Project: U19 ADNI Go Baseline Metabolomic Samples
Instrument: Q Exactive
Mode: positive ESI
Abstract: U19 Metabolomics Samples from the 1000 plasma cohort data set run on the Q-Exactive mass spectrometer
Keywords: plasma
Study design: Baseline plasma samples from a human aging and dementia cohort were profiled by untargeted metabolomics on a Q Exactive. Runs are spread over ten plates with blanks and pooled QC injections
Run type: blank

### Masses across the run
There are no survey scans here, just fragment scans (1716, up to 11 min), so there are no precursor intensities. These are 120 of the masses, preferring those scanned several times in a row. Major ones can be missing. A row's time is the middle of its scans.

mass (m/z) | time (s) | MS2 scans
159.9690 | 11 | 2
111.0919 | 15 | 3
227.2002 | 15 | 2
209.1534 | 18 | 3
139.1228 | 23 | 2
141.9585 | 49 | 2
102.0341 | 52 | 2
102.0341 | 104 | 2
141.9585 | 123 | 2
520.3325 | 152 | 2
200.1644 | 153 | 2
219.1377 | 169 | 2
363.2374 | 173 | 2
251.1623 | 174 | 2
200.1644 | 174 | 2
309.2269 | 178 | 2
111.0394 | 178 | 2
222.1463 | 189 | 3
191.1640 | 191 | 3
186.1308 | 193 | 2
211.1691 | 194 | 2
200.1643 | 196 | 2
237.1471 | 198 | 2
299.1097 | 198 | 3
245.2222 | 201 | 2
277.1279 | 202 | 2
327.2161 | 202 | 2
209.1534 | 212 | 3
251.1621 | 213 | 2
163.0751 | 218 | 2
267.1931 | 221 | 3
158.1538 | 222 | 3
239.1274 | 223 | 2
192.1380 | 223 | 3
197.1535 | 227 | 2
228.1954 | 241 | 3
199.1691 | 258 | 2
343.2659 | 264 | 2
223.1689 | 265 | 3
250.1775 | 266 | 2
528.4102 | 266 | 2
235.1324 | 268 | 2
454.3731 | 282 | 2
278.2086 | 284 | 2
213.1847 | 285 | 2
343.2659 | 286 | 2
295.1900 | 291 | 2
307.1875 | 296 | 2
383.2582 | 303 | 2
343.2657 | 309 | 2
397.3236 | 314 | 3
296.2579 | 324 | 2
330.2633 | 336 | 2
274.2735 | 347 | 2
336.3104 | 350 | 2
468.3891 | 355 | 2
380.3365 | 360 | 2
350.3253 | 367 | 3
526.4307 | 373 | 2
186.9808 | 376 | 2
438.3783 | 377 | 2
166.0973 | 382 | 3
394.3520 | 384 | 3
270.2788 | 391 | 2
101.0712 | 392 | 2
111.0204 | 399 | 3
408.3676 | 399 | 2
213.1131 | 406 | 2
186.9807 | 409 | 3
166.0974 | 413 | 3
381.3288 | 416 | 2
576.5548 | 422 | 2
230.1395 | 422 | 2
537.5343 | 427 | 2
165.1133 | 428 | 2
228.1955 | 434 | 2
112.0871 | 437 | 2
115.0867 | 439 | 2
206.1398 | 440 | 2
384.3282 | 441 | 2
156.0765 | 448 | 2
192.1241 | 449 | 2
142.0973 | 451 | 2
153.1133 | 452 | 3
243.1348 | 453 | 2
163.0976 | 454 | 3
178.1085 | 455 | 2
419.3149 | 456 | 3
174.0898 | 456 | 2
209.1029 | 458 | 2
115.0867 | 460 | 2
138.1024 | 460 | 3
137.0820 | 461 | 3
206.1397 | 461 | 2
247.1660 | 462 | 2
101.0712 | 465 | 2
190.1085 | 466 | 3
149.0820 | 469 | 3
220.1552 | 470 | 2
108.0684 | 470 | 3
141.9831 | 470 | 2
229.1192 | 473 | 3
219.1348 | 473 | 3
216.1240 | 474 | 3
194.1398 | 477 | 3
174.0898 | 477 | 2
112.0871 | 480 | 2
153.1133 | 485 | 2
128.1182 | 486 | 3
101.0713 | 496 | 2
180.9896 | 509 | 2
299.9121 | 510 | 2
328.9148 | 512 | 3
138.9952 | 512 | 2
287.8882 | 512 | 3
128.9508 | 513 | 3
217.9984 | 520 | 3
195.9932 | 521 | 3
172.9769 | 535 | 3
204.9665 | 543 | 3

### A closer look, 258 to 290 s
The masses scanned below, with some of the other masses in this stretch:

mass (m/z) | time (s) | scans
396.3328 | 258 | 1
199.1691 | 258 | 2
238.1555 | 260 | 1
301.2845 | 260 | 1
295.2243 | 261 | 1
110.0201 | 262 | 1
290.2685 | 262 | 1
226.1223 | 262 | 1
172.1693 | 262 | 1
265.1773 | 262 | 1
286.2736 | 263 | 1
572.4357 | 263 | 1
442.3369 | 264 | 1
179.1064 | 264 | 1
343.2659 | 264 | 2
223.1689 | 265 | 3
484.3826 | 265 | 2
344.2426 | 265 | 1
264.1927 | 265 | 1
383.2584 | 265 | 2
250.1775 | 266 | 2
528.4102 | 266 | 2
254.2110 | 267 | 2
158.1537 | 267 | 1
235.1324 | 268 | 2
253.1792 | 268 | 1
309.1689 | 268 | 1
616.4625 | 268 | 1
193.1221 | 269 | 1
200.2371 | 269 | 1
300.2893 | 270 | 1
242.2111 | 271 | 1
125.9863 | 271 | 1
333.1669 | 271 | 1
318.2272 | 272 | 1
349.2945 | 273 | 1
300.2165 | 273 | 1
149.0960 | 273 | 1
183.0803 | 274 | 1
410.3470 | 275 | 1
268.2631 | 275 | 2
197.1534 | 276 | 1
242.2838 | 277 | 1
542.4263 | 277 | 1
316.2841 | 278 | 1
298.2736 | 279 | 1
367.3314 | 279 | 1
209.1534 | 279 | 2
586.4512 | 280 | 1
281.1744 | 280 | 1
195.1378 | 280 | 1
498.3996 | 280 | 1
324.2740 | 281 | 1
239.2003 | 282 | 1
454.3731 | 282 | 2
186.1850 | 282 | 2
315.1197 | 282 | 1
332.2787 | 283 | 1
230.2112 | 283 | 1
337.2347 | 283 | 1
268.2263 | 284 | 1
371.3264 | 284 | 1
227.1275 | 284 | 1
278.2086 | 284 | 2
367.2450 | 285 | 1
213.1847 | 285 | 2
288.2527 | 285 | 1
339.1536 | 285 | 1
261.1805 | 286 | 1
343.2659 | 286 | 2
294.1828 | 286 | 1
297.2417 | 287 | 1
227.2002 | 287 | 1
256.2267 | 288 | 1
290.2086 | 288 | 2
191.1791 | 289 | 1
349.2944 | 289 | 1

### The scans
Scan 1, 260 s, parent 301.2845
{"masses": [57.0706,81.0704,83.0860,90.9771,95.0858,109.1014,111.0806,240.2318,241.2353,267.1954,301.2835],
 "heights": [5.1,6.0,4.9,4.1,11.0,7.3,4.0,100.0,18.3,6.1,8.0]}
Tentatively lauramidopropyl dimethylamine oxide, CCCCCCCCCCCC(=O)NCCC[N+](C)(C)[O-] or a related isomer (C17H36N2O2, [M+H]+). (p = 0.69). Likely class: Fatty Acyls.
Peak formulas, by exact mass:
301.2835: C17H37N2O2+ (precursor)
240.2318: C15H30NO+ (loss of C2H7NO)
111.0806: C7H11O+
109.1014: C8H13+
95.0858: C7H11+
83.0860: C6H11+
81.0704: C6H9+
57.0706: C4H9+

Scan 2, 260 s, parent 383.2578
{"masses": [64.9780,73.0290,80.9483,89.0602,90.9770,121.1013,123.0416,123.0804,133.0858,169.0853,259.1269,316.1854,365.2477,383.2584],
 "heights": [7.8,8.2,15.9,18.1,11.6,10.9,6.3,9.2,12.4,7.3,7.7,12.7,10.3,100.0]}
Ion formula C25H35O3+; adduct and structure open.

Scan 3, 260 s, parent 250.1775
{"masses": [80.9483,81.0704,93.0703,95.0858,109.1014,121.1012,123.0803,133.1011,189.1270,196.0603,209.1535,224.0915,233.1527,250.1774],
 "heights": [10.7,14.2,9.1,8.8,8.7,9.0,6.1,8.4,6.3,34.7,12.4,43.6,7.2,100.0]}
Ion formula C13H25NNaO2+; adduct and structure open. This ion alone may not settle the call. (p = 0.98).
Peak formulas, by exact mass:
250.1774: C13H25NNaO2+ (precursor)
209.1535: C13H21O2+
133.1011: C10H13+
123.0803: C8H11O+
121.1012: C9H13+
109.1014: C8H13+
95.0858: C7H11+
93.0703: C7H9+
81.0704: C6H9+

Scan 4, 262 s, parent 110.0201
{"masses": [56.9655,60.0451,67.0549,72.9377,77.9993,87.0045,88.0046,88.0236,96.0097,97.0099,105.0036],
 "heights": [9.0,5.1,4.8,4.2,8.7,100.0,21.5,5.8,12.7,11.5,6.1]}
Reads as inorganic or metal-containing ion. (p = 0.91)

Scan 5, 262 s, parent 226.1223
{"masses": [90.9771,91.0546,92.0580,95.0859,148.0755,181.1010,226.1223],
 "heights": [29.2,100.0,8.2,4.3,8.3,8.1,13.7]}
Best ion formula, uncertain: C15H16NO+. (p = 0.78).
Peak formulas, by exact mass:
226.1223: C15H16NO+ (precursor)
181.1010: C14H13+ (loss of CH3NO)
148.0755: C9H10NO+ (loss of C6H6)
95.0859: C7H11+
91.0546: C7H7+

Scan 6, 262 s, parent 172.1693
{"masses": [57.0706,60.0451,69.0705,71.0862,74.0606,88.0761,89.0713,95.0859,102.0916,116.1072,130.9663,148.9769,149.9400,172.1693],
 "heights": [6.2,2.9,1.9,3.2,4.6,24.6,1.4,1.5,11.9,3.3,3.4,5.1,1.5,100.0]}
[M+H]+ of C10H21NO, probably Decanamide, CCCCCCCCCC(N)=O. (p = 0.72). Likely class: Fatty Acyls.
Peak formulas, by exact mass:
172.1693: C10H22NO+ (precursor)
116.1072: C6H14NO+ (loss of C4H8)
102.0916: C5H12NO+ (loss of C5H10)
95.0859: C7H11+
88.0761: C4H10NO+ (loss of C6H12)
74.0606: C3H8NO+ (loss of C7H14)
71.0862: C5H11+
69.0705: C5H9+
60.0451: C2H6NO+
57.0706: C4H9+
Possible structures for C10H21NO [M+H]+ (probability):
72% Decanamide, CCCCCCCCCC(N)=O
28% something else

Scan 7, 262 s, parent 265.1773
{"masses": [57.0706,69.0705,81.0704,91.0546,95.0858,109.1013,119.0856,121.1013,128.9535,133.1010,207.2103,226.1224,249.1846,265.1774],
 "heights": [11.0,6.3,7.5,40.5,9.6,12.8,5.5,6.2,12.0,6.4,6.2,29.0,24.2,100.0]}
Low-mass fragments fit 109.1013 C8H13+, 95.0858 C7H11+, 81.0704 C6H9+, 69.0705 C5H9+.

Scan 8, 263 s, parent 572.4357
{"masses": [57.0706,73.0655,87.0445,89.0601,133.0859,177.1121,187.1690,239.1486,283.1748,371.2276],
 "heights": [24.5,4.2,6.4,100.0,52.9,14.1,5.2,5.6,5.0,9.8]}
Tentatively CCCCCCCCCCOCCOCCOCCOCCOCCOCCOCCOCCOCCO or a related isomer (C28H58O10, [M+NH4]+). (p = 0.52). Likely class: Organooxygen compounds.
Peak formulas, by exact mass:
371.2276: C16H35O9+
283.1748: C12H27O7+
239.1486: C10H23O6+
187.1690: C11H23O2+
177.1121: C8H17O4+
133.0859: C6H13O3+
89.0601: C4H9O2+
87.0445: C4H7O2+
73.0655: C4H9O+
57.0706: C4H9+
Possible structures for C28H58O10 [M+NH4]+ (probability):
31% CCCCCCCCCCOCCOCCOCCOCCOCCOCCOCCOCCOCCO
4% CC(C)CCCCCCCOCCOCCOCCOCCOCCOCCOCCOCCOCCO
65% something else

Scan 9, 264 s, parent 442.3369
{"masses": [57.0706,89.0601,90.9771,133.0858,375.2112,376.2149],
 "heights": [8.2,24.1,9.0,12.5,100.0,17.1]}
Low-mass fragments fit 133.0858 C6H13O3+, 89.0601 C4H9O2+. Commonly read as 89.0601 (polyethylene glycol unit), though other structures fit.

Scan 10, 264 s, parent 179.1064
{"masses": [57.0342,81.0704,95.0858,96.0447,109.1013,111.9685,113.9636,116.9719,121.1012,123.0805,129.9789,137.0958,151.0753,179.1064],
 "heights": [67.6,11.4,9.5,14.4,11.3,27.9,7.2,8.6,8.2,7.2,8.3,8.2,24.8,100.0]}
Likely formula C11H14O2 ([M+H]+, ion C11H15O2+). (p = 0.79).
Peak formulas, by exact mass:
179.1064: C11H15O2+ (precursor)
151.0753: C9H11O2+ (loss of C2H4)
137.0958: C9H13O+ (loss of C2H2O)
123.0805: C8H11O+ (loss of C3H4O)
121.1012: C9H13+ (loss of C2H2O2)
109.1013: C8H13+ (loss of C3H2O2)
95.0858: C7H11+ (loss of C4H4O2)
81.0704: C6H9+ (loss of C5H6O2)
57.0342: C3H5O+

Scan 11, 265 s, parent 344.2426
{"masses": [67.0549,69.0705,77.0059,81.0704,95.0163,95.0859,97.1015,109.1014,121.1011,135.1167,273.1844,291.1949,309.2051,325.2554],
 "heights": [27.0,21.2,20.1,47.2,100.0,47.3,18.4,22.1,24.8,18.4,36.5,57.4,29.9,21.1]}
Best ion formula, uncertain: C18H34NO5+. (p = 0.84).
Peak formulas, by exact mass:
291.1949: C18H27O3+ (loss of 2 H2O + NH3)
273.1844: C18H25O2+
135.1167: C10H15+
121.1011: C9H13+
109.1014: C8H13+
97.1015: C7H13+
95.0859: C7H11+
81.0704: C6H9+
69.0705: C5H9+
67.0549: C5H7+

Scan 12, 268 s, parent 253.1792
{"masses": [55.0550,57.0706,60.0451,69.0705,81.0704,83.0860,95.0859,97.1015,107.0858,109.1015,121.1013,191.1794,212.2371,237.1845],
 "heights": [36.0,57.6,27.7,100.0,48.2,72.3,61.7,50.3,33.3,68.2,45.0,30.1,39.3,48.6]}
Likely formula C15H24O3 ([M+H]+, ion C15H25O3+). (p = 0.82).
Peak formulas, by exact mass:
191.1794: C14H23+ (loss of CH2O3)
121.1013: C9H13+
109.1015: C8H13+
107.0858: C8H11+
97.1015: C7H13+
95.0859: C7H11+
83.0860: C6H11+
81.0704: C6H9+
69.0705: C5H9+
57.0706: C4H9+
55.0550: C4H7+

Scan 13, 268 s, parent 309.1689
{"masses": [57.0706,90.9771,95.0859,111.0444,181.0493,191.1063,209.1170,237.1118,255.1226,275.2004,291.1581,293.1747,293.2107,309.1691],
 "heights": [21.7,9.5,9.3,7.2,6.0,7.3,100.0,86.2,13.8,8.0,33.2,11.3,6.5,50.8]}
Best ion formula, uncertain: C17H25O5+. This spectrum alone may not be enough to confirm it. (p = 0.60).
Peak formulas, by exact mass:
309.1691: C17H25O5+ (precursor)
255.1226: C13H19O5+ (loss of C4H6)
237.1118: C13H17O4+ (loss of C4H8O)
209.1170: C12H17O3+
191.1063: C12H15O2+
181.0493: C9H9O4+
111.0444: C6H7O2+
95.0859: C7H11+
57.0706: C4H9+

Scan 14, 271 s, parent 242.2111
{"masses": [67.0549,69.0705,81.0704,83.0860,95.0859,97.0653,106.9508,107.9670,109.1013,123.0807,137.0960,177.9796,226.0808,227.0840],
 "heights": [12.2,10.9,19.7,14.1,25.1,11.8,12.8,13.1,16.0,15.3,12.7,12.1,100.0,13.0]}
Best ion formula, uncertain: C14H28NO2+. This ion alone may not settle the call. Some main peaks are unassigned, so the spectrum may be mixed.

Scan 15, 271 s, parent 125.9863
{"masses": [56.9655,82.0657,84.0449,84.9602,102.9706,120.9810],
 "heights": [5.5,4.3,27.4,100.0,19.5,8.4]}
Likely calcium adduct ion: CaC3H4NO2+. (p = 0.65)

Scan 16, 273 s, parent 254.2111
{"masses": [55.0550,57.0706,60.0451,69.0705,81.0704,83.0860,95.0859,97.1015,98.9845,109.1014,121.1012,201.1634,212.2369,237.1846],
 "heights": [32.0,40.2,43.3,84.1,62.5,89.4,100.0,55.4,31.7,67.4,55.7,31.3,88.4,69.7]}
Ion formula C15H28NO2+; adduct and structure open. (p = 0.99).
Peak formulas, by exact mass:
237.1846: C15H25O2+ (loss of NH3)
201.1634: C15H21+ (loss of 2 H2O + NH3)
121.1012: C9H13+
109.1014: C8H13+
97.1015: C7H13+
95.0859: C7H11+
83.0860: C6H11+
81.0704: C6H9+
69.0705: C5H9+
57.0706: C4H9+
55.0550: C4H7+

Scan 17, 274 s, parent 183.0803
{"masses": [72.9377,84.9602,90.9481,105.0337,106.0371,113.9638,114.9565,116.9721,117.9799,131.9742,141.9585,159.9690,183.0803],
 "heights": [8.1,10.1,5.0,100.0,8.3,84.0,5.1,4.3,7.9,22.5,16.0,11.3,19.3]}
Best structure, with high confidence: Benzophenone, O=C(c1ccccc1)c1ccccc1 (C13H10O, [M+H]+). Some main peaks are unassigned, so the spectrum may be mixed.

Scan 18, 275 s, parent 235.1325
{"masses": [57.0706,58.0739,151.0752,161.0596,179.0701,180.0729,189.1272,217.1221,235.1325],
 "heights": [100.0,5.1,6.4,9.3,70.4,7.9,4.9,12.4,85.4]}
Likely formula C14H18O3 ([M+H]+, ion C14H19O3+). (p = 0.94).
Peak formulas, by exact mass:
235.1325: C14H19O3+ (precursor)
217.1221: C14H17O2+ (loss of H2O)
189.1272: C13H17O+ (loss of CH2O2)
179.0701: C10H11O3+ (loss of C4H8)
161.0596: C10H9O2+ (loss of C4H10O)
151.0752: C9H11O2+ (loss of C5H8O)
57.0706: C4H9+
Possible structures for C14H18O3 [M+H]+ (probability):
9% 7-tert-butyl-5,8-dihydroxy-3,4-dihydro-2H-naphthalen-1-one, CC(C)(C)c1cc(O)c2c(c1O)C(=O)CCC2
4% 1-(3-acetyl-5-tert-butyl-2-hydroxyphenyl)ethanone, CC(=O)c1cc(C(C)(C)C)cc(C(C)=O)c1O
4% CC(C)(C)c1cc(C(=O)O)c(O)c2c1CCC2
83% something else

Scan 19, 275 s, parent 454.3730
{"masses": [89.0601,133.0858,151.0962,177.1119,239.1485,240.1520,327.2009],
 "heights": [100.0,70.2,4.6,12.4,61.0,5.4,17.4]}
Tentatively CCCCCCCCCCCOCCOCCOCCOCCOCCOCCO or a related isomer (C23H48O7, [M+NH4]+). (p = 0.52).
Peak formulas, by exact mass:
239.1485: C10H23O6+
177.1119: C8H17O4+
151.0962: C6H15O4+
133.0858: C6H13O3+
89.0601: C4H9O2+

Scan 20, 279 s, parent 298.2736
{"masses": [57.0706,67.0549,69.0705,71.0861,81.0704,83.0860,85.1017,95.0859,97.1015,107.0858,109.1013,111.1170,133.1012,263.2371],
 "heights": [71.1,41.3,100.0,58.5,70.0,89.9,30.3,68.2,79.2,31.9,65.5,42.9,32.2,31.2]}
Ion formula C18H36NO2+; adduct and structure open. (p = 1.00).
Peak formulas, by exact mass:
263.2371: C18H31O+ (loss of H2O + NH3)
133.1012: C10H13+
111.1170: C8H15+
109.1013: C8H13+
107.0858: C8H11+
97.1015: C7H13+
95.0859: C7H11+
85.1017: C6H13+
83.0860: C6H11+
81.0704: C6H9+
71.0861: C5H11+
69.0705: C5H9+
67.0549: C5H7+
57.0706: C4H9+

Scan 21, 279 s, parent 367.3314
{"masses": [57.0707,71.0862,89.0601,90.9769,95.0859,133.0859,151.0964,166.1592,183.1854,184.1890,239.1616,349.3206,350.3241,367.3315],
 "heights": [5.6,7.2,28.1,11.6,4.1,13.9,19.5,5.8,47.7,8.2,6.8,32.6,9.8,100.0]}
Likely formula C22H42N2O2 ([M+H]+, ion C22H43N2O2+).

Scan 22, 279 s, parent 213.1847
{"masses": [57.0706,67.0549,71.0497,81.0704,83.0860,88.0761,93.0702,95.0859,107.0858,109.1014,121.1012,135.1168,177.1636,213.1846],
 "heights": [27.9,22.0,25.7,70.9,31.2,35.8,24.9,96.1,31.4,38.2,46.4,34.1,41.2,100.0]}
Ion formula C13H25O2+; adduct and structure open. (p = 1.00).
Peak formulas, by exact mass:
213.1846: C13H25O2+ (precursor)
177.1636: C13H21+ (loss of 2 H2O)
135.1168: C10H15+
109.1014: C8H13+
107.0858: C8H11+
95.0859: C7H11+
93.0702: C7H9+
83.0860: C6H11+
81.0704: C6H9+
71.0497: C4H7O+
67.0549: C5H7+
57.0706: C4H9+

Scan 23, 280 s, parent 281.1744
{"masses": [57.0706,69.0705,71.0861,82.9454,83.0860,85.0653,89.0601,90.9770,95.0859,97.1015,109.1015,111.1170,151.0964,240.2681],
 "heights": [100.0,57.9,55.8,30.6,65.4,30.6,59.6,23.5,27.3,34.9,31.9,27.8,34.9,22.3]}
Likely formula C16H24O4 ([M+H]+, ion C16H25O4+). (p = 0.84).
Peak formulas, by exact mass:
151.0964: C6H15O4+
111.1170: C8H15+
109.1015: C8H13+
97.1015: C7H13+
95.0859: C7H11+
85.0653: C5H9O+
83.0860: C6H11+
71.0861: C5H11+
69.0705: C5H9+
57.0706: C4H9+

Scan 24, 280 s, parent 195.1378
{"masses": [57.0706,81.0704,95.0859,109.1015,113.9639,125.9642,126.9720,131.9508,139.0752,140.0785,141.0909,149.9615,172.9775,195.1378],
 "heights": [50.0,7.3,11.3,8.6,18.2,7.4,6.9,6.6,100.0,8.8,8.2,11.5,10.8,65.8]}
Likely formula C12H18O2 ([M+H]+, ion C12H19O2+). (p = 0.93).
Peak formulas, by exact mass:
195.1378: C12H19O2+ (precursor)
141.0909: C8H13O2+ (loss of C4H6)
139.0752: C8H11O2+ (loss of C4H8)
109.1015: C8H13+ (loss of C4H6O2)
95.0859: C7H11+
81.0704: C6H9+
57.0706: C4H9+

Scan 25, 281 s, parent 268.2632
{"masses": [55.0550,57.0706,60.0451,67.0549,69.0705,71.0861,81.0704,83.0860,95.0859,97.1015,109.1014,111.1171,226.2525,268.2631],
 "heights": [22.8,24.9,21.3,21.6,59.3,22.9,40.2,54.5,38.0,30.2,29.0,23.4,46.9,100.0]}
Ion formula C17H34NO+; adduct and structure open. (p = 0.99).
Peak formulas, by exact mass:
268.2631: C17H34NO+ (precursor)
226.2525: C15H32N+ (loss of C2H2O)
111.1171: C8H15+
109.1014: C8H13+
97.1015: C7H13+
95.0859: C7H11+
83.0860: C6H11+
81.0704: C6H9+
71.0861: C5H11+
69.0705: C5H9+
67.0549: C5H7+
60.0451: C2H6NO+
57.0706: C4H9+
55.0550: C4H7+

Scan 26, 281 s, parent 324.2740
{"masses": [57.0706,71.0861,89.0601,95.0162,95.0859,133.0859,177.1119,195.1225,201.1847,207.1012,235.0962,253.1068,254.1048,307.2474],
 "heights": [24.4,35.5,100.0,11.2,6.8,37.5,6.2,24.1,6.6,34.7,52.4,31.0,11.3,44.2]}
Likely formula C16H34O5 ([M+NH4]+, ion C16H38NO5+). (p = 0.99). Likely class: Organooxygen compounds.
Peak formulas, by exact mass:
307.2474: C16H35O5+ (loss of NH3)
195.1225: C8H19O5+
177.1119: C8H17O4+
133.0859: C6H13O3+
95.0859: C7H11+
89.0601: C4H9O2+
71.0861: C5H11+
57.0706: C4H9+
Possible structures for C16H34O5 [M+NH4]+ (probability):
42% CCCCCCCCOCCOCCOCCOCCO
3% 2-[2-[2-[2-(3-methylheptoxy)ethoxy]ethoxy]ethoxy]ethanol, CCCCC(C)CCOCCOCCOCCOCCO
55% something else

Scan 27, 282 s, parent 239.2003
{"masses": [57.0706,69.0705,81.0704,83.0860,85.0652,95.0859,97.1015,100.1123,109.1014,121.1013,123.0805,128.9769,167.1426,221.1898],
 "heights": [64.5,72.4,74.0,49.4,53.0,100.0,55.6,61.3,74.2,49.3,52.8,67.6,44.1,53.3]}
Ion formula C15H27O2+; adduct and structure open. (p = 1.00).
Peak formulas, by exact mass:
221.1898: C15H25O+ (loss of H2O)
167.1426: C11H19O+ (loss of C4H8O)
123.0805: C8H11O+
121.1013: C9H13+
109.1014: C8H13+
97.1015: C7H13+
95.0859: C7H11+
85.0652: C5H9O+
83.0860: C6H11+
81.0704: C6H9+
69.0705: C5H9+
57.0706: C4H9+

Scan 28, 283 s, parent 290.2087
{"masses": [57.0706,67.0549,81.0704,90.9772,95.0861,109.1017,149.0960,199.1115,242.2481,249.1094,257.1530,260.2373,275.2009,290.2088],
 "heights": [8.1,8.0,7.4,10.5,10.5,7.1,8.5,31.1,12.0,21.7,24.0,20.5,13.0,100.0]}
Ion formula C16H29NNaO2+; adduct and structure open. This ion alone may not settle the call.

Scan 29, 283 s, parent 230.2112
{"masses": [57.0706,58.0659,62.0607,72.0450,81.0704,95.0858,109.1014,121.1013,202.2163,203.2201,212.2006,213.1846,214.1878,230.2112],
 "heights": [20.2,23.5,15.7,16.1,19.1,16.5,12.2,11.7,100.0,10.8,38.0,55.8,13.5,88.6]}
Ion formula C13H28NO2+; adduct and structure open. (p = 0.97).
Peak formulas, by exact mass:
230.2112: C13H28NO2+ (precursor)
213.1846: C13H25O2+ (loss of NH3)
212.2006: C13H26NO+ (loss of H2O)
202.2163: C12H28NO+ (loss of CO)
121.1013: C9H13+
109.1014: C8H13+
95.0858: C7H11+
81.0704: C6H9+
72.0450: C3H6NO+
62.0607: C2H8NO+
58.0659: C3H8N+
57.0706: C4H9+
Possible structures (probability):
26% N-(2-hydroxyethyl)undecanamide, CCCCCCCCCCC(=O)NCCO as [M+H]+
3% Lyngbioic acid, CCCCCCCC1CC1CCC(=O)O as [M+NH4]+
71% something else

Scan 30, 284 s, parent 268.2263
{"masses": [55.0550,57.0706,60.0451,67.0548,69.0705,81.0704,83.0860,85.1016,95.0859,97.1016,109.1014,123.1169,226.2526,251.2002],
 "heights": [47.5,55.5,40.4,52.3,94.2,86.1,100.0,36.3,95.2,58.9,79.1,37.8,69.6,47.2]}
Ion formula C16H30NO2+; adduct and structure open. (p = 0.99).
Peak formulas, by exact mass:
251.2002: C16H27O2+ (loss of NH3)
123.1169: C9H15+
109.1014: C8H13+
97.1016: C7H13+
95.0859: C7H11+
85.1016: C6H13+
83.0860: C6H11+
81.0704: C6H9+
69.0705: C5H9+
67.0548: C5H7+
60.0451: C2H6NO+
57.0706: C4H9+
55.0550: C4H7+

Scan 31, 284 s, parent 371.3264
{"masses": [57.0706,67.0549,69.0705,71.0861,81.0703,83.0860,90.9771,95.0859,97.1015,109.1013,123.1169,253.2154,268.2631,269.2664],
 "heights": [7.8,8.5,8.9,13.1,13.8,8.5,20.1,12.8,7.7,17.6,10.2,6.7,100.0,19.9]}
Formula C21H43N2O3, ion [M]+. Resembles Myristamidopropyl betaine (CCCCCCCCCCCCCC(=O)NCCC[N+](C)(C)CC(=O)O) but not peak for peak; possibly an isomer. Branching and double-bond position are not determined by this spectrum.
Peak formulas, by exact mass:
268.2631: C17H34NO+
123.1169: C9H15+
109.1013: C8H13+
95.0859: C7H11+
83.0860: C6H11+
81.0703: C6H9+
71.0861: C5H11+
69.0705: C5H9+
67.0549: C5H7+
57.0706: C4H9+

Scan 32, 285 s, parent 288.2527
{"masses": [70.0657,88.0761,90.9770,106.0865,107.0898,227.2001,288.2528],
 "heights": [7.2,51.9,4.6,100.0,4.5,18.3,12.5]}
Neutral formula C16H33NO3 ([M+H]+); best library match Lauryl diethanolamide, SMILES CCCCCCCCCCCC(=O)N(CCO)CCO. Chain, branch and double-bond positions are not determined. Compound class: Lipids and lipid-like molecules > Fatty Acyls.
Peak formulas, by exact mass:
288.2528: C16H34NO3+ (precursor)
227.2001: C14H27O2+ (loss of C2H7NO)
106.0865: C4H12NO2+
88.0761: C4H10NO+
70.0657: C4H8N+

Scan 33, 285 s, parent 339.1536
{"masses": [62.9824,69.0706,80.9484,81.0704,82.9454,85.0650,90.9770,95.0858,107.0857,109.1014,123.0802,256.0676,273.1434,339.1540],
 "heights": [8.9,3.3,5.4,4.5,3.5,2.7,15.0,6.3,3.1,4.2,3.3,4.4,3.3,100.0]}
Low-mass fragments fit 123.0802 C8H11O+, 109.1014 C8H13+, 107.0857 C8H11+, 95.0858 C7H11+, 85.0650 C5H9O+, 81.0704 C6H9+, 69.0706 C5H9+.

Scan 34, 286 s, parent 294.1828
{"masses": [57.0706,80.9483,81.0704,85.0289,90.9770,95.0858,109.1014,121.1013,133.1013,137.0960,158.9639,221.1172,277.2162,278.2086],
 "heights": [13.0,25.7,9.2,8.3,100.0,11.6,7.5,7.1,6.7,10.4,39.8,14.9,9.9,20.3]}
Ion formula C15H29KNO2+; adduct and structure open. This ion alone may not settle the call. Some main peaks are unassigned, so the spectrum may be mixed.

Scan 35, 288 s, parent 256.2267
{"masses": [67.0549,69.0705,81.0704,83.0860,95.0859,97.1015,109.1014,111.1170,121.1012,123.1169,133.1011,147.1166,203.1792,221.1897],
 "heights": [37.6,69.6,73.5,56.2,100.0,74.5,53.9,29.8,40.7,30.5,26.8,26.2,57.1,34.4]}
Ion formula C15H30NO2+; adduct and structure open. (p = 1.00).
Peak formulas, by exact mass:
221.1897: C15H25O+ (loss of H2O + NH3)
203.1792: C15H23+ (loss of 2 H2O + NH3)
133.1011: C10H13+
123.1169: C9H15+
121.1012: C9H13+
111.1170: C8H15+
109.1014: C8H13+
97.1015: C7H13+
95.0859: C7H11+
83.0860: C6H11+
81.0704: C6H9+
69.0705: C5H9+
67.0549: C5H7+

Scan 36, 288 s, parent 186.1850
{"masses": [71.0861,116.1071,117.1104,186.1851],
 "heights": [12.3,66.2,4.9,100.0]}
Likely formula C11H23NO ([M+H]+, ion C11H24NO+). (p = 0.95).
Peak formulas, by exact mass:
186.1851: C11H24NO+ (precursor)
116.1071: C6H14NO+ (loss of C5H10)
71.0861: C5H11+
Possible structures for C11H23NO [M+H]+ (probability):
12% CCC(C)CNC(=O)C(C)C(C)C (in silico)
8% N-[(2S)-2-methylbutyl]hexanamide, CCCCCC(=O)NCC(C)CC
8% 3-methyl-N-(2-methylbutyl)pentanamide, CCC(C)CNC(=O)CC(C)CC
7% N-pentylhexanamide, CCCCCNC(=O)CCCCC
65% something else

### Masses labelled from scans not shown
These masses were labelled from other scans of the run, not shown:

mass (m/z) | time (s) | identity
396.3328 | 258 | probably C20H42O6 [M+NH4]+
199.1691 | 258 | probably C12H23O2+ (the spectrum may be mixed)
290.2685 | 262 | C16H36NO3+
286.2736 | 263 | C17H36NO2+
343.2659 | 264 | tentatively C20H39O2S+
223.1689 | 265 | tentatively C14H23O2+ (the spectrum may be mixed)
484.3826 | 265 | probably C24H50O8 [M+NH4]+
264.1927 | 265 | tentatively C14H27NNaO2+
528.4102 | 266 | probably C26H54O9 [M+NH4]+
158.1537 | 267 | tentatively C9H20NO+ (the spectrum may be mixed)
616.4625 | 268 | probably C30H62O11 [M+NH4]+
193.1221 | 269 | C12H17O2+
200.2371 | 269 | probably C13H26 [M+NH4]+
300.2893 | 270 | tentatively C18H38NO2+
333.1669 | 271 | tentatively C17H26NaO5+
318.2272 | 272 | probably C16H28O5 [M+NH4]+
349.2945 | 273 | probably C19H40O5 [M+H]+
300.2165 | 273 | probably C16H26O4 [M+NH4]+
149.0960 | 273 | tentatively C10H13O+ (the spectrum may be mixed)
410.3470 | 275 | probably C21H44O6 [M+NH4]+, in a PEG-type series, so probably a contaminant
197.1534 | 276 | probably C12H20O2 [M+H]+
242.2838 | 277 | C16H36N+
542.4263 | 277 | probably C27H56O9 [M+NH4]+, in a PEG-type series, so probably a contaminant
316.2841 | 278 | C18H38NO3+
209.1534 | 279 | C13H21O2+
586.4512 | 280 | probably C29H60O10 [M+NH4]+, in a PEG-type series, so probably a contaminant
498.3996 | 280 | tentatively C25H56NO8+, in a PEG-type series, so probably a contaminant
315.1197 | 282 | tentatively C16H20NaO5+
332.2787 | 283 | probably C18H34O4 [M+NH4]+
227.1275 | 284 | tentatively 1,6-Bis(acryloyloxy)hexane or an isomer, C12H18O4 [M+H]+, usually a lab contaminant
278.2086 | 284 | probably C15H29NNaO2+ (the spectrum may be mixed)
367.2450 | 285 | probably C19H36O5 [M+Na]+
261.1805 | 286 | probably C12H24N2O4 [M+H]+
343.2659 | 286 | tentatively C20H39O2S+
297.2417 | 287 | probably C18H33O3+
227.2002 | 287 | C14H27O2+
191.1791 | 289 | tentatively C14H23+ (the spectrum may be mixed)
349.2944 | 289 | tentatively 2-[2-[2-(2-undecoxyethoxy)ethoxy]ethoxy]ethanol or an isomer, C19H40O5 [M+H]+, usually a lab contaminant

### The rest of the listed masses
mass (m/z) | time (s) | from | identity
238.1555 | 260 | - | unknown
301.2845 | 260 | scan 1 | tentatively lauramidopropyl dimethylamine oxide or an isomer, C17H36N2O2 [M+H]+, usually a lab contaminant
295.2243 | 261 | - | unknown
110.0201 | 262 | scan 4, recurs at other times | probably an inorganic or metal-containing ion (perhaps background, or a peak's tail)
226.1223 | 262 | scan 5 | tentatively C15H16NO+
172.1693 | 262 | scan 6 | likely Decanamide, C10H21NO [M+H]+
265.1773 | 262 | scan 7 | unknown
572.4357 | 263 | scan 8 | tentatively CCCCCCCCCCOCCOCCOCCOCCOCCOCCOCCOCCOCCO or an isomer, C28H58O10 [M+NH4]+, usually a lab contaminant
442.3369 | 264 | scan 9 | unknown
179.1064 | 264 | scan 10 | probably C11H14O2 [M+H]+
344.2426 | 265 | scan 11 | tentatively C18H34NO5+
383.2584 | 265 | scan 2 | probably C25H35O3+
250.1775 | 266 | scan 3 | probably C13H25NNaO2+
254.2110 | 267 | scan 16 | C15H28NO2+
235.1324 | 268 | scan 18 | probably C14H18O3 [M+H]+
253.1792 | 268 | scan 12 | probably C15H24O3 [M+H]+
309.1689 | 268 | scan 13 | tentatively C17H25O5+
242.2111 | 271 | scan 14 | tentatively C14H28NO2+ (the spectrum may be mixed)
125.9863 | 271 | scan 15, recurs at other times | probably a calcium adduct ion (perhaps background, or a peak's tail)
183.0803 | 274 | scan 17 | likely Benzophenone, C13H10O [M+H]+ (the spectrum may be mixed), usually a lab contaminant
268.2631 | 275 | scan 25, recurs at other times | C17H34NO+ (perhaps background, or a peak's tail)
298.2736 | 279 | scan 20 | C18H36NO2+
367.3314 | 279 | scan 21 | probably C22H42N2O2 [M+H]+
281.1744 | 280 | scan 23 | probably C16H24O4 [M+H]+
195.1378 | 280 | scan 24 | probably C12H18O2 [M+H]+
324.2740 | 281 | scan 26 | probably C16H34O5 [M+NH4]+
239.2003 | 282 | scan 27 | C15H27O2+
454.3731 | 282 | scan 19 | tentatively CCCCCCCCCCCOCCOCCOCCOCCOCCOCCO or an isomer, C23H48O7 [M+NH4]+, usually a lab contaminant
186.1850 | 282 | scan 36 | probably C11H23NO [M+H]+
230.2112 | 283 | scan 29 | C13H28NO2+
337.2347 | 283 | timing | probably [M+Na]+ of the molecule that gives 332.2787 (C18H34O4)
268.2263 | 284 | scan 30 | C16H30NO2+
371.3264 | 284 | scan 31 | tentatively Myristamidopropyl betaine or an isomer, C21H43N2O3 [M]+, usually a lab contaminant
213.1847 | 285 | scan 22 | C13H25O2+
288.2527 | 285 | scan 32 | putatively Lauryl diethanolamide or an isomer, C16H33NO3 [M+H]+, usually a lab contaminant
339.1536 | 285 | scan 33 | unknown
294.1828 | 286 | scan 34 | probably C15H29KNO2+ (the spectrum may be mixed)
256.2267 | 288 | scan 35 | C15H30NO2+
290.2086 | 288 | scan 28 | probably C16H29NNaO2+

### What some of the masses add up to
- At 283 s, 2 masses probably come from one molecule, C18H34O4: 332.2787 [M+NH4]+ and 337.2347 [M+Na]+.